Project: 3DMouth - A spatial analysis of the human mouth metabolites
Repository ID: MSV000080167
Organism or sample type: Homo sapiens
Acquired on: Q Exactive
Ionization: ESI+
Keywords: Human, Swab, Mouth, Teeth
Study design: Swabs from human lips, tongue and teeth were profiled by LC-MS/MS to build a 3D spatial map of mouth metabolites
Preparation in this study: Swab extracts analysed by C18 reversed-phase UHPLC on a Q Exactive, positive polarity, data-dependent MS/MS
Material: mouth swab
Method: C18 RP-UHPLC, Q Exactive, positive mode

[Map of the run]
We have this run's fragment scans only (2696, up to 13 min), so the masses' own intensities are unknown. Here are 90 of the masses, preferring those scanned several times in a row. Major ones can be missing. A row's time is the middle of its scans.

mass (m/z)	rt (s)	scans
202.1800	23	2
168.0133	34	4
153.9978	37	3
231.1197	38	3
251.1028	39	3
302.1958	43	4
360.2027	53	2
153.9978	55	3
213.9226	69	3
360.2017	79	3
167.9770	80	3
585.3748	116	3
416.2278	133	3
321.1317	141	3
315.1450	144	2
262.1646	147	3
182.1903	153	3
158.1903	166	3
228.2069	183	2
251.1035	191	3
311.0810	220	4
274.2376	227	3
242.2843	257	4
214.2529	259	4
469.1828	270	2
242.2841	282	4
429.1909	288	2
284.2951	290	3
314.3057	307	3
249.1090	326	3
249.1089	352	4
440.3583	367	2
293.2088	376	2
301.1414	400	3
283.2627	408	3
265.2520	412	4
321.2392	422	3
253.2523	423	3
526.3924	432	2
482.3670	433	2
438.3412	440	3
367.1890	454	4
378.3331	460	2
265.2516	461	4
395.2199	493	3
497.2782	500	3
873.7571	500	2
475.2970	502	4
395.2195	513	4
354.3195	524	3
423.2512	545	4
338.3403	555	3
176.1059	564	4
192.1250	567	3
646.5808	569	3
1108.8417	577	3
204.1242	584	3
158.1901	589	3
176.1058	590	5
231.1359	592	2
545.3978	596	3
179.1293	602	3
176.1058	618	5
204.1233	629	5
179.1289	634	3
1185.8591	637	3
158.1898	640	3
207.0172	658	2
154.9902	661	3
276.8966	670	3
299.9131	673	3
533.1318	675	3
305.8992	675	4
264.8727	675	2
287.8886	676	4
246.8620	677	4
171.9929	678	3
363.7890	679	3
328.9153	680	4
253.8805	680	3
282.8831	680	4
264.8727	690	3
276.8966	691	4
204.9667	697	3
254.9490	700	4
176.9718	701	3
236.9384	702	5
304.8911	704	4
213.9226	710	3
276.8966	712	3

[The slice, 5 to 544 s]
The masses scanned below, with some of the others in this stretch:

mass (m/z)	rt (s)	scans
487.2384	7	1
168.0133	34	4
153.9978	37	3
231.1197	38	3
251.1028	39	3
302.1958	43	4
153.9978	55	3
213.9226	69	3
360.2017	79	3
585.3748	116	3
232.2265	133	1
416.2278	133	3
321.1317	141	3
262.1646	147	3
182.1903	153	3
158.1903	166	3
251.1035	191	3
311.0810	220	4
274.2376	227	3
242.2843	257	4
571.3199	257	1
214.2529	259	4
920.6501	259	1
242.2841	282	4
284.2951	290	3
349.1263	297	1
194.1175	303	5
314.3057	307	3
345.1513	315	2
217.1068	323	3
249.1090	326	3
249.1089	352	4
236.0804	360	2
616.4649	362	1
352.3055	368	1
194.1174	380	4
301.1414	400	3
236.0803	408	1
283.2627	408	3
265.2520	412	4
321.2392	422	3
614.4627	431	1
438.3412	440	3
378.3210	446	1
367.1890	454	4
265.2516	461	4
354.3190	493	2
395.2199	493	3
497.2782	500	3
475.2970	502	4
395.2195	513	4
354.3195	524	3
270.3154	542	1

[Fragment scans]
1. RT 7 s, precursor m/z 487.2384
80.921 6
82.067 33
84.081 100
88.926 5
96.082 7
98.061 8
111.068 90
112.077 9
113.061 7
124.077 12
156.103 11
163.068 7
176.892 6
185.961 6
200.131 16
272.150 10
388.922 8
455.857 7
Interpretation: By mass alone: 156.103 C8H14NO2+, 112.077 C6H10NO+, 98.061 C5H8NO+, 84.081 C5H10N+. Possible markers: 84.081 (lysine or pipecolate immonium). No confident formula. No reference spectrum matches.

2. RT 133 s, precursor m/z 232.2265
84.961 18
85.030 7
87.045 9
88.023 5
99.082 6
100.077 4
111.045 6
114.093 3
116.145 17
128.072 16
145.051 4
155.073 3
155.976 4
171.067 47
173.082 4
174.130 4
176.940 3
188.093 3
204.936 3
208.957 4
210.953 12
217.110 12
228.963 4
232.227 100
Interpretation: No confident formula. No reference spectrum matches.

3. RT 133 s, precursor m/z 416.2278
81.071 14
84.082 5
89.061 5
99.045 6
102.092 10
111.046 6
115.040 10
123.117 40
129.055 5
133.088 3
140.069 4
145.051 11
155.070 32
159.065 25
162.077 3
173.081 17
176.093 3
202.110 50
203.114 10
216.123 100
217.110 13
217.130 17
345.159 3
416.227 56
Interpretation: By mass alone: 123.117 C9H15+, 102.092 C5H12NO+, 99.045 C5H7O2+, 84.082 C5H10N+. No confident formula. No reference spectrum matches.

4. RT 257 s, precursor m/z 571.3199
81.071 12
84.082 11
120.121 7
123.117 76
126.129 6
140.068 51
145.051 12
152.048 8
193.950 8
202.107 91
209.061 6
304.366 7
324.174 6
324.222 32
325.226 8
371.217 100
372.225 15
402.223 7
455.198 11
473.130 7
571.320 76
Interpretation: By mass alone: 126.129 C8H16N+, 123.117 C9H15+, 81.071 C6H9+. No confident formula. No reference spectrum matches.

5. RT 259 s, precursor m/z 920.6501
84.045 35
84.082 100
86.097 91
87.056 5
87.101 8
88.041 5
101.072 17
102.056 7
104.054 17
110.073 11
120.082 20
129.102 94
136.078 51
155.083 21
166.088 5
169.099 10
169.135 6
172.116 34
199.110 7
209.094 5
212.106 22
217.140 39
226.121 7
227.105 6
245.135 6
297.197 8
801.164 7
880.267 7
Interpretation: By mass alone: 120.082 C8H10N+, 102.056 C4H8NO2+, 101.072 C4H9N2O+, 87.056 C3H7N2O+, 86.097 C5H12N+, 84.045 C4H6NO+. Possible markers: 120.082 (phenylalanine immonium), 86.097 (leucine or isoleucine immonium), 84.045 (glutamate or glutamine fragment). No confident formula. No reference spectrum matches.

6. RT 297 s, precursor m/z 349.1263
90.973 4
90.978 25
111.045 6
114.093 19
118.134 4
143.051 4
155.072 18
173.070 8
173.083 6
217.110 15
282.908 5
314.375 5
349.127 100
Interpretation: By mass alone: 118.134 C5H16N3+, 111.045 C6H7O2+. No confident formula. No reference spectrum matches.

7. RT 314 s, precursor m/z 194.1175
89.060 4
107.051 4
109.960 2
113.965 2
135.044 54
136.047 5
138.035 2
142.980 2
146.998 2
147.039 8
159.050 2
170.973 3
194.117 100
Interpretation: Composition C11H16NO2+; not identified further. A better scan would help confirm this.
Assigned peaks: 107.051 C7H7O+ (loss of C4H9NO) | 135.044 C8H7O2+ (loss of C3H9N) | 194.117 precursor

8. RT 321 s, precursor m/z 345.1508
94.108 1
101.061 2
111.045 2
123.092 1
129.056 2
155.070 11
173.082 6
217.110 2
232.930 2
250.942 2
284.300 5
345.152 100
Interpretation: By mass alone: 123.092 C7H11N2+, 111.045 C6H7O2+. No confident formula. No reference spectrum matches.

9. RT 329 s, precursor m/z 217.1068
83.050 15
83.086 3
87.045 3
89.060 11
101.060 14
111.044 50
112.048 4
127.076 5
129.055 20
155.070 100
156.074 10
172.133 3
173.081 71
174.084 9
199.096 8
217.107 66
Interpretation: Ion formula probably C10H17O5+. A better scan would help confirm this.
Assigned peaks: 83.050 C5H7O+ | 89.060 C4H9O2+ | 101.060 C5H9O2+ | 111.044 C6H7O2+ | 127.076 C7H11O2+ (loss of C3H6O3) | 129.055 C6H9O3+ (loss of C4H8O2) | 173.081 C8H13O4+ (loss of C2H4O) | 217.107 precursor

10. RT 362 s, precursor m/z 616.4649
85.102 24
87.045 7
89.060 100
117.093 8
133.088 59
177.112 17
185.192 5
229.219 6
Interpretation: Tentatively CCCCCCCCCCOCCOCCOCCOCCOCCOCCOCCOCCOCCOCCO or a related isomer (C30H62O11, [M+NH4]+). Likely class: Organooxygen compounds. A better scan would help confirm this.
Assigned peaks: 85.102 C6H13+ | 87.045 C4H7O2+ | 89.060 C4H9O2+ | 117.093 C6H13O2+

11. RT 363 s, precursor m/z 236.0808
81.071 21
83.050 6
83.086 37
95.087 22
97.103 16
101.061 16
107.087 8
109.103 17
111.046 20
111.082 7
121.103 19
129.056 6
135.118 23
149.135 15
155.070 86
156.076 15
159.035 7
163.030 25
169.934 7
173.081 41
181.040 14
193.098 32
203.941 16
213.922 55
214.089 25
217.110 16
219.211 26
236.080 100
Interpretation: By mass alone: 129.056 C6H9O3+, 83.086 C6H11+. No confident formula. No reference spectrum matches.

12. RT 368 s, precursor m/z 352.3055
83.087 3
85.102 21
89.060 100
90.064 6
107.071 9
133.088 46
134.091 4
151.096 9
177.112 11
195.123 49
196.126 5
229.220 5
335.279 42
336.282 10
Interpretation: Ion formula probably C18H42NO5+. This ion alone may not settle the call.
Assigned peaks: 85.102 C6H13+ | 107.071 C4H11O3+ | 151.096 C6H15O4+

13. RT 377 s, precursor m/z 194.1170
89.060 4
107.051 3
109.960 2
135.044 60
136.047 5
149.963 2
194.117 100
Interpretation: Neutral losses: C3H9N to 135.044. By mass alone: 89.060 C4H9O2+. No confident formula. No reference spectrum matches.

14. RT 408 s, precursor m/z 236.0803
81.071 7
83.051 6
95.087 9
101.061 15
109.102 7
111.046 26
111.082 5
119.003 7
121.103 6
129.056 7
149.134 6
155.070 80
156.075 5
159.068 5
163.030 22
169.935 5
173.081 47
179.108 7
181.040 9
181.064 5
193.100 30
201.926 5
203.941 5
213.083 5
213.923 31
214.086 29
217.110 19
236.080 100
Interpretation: By mass alone: 129.056 C6H9O3+. No confident formula. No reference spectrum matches.

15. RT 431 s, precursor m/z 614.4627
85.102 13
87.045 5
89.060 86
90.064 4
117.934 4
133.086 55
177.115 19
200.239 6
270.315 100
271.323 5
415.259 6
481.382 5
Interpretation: By mass alone: 89.060 C4H9O2+, 85.102 C6H13+. Possible markers: 89.060 (polyethylene glycol unit). No confident formula. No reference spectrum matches.

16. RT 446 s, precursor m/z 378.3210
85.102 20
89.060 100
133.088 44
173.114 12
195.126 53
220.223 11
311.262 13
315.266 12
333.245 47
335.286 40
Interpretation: By mass alone: 89.060 C4H9O2+, 85.102 C6H13+. Possible markers: 89.060 (polyethylene glycol unit). No confident formula. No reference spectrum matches.

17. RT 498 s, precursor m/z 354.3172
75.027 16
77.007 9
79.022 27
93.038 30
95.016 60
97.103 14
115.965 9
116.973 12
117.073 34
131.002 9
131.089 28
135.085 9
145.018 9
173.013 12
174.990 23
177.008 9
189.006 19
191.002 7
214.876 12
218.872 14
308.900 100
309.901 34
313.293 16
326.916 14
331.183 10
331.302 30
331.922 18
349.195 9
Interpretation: No confident formula. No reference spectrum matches.

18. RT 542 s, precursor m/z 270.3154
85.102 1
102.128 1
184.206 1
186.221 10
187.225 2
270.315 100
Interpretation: By mass alone: 102.128 C6H16N+, 85.102 C6H13+. No confident formula. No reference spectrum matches.

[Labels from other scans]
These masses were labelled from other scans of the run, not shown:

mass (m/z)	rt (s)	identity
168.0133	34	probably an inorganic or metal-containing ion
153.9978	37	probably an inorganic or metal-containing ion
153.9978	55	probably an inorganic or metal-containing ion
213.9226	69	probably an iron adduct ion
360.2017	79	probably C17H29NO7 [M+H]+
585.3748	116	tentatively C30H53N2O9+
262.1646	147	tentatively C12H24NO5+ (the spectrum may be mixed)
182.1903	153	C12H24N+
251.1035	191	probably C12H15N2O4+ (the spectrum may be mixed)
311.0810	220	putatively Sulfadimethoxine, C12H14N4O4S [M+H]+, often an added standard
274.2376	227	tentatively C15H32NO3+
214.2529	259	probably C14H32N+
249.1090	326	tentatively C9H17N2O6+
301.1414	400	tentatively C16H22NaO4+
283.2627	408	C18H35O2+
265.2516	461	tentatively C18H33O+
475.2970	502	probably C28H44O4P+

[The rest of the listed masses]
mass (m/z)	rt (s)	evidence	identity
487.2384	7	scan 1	unassigned
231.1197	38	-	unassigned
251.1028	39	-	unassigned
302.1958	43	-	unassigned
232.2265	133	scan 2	unassigned
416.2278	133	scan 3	unassigned
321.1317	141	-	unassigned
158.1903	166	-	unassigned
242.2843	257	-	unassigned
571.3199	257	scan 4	unassigned
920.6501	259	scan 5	unassigned
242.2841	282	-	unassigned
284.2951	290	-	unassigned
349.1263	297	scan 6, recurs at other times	unassigned (perhaps background, or a peak's tail)
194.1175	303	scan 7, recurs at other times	probably C11H16NO2+ (perhaps background, or a peak's tail)
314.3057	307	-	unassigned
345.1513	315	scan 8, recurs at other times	unassigned (perhaps background, or a peak's tail)
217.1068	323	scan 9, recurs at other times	tentatively C10H17O5+ (perhaps background, or a peak's tail)
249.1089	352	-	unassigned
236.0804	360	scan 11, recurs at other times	unassigned (perhaps background, or a peak's tail)
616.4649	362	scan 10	tentatively CCCCCCCCCCOCCOCCOCCOCCOCCOCCOCCOCCOCCOCCO or an isomer, C30H62O11 [M+NH4]+, usually a lab contaminant
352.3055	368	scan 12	tentatively C18H42NO5+, in a PEG-type series, so probably a contaminant
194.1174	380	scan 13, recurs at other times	unassigned (perhaps background, or a peak's tail)
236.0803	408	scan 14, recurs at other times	unassigned (perhaps background, or a peak's tail)
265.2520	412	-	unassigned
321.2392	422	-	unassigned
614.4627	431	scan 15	unassigned
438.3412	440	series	probably a PEG-type polymer or detergent, in a series with steps of C2H4O
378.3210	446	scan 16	unassigned
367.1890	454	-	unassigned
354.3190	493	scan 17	unassigned
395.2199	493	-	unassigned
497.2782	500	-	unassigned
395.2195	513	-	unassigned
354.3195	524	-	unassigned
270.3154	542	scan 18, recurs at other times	unassigned (perhaps background, or a peak's tail)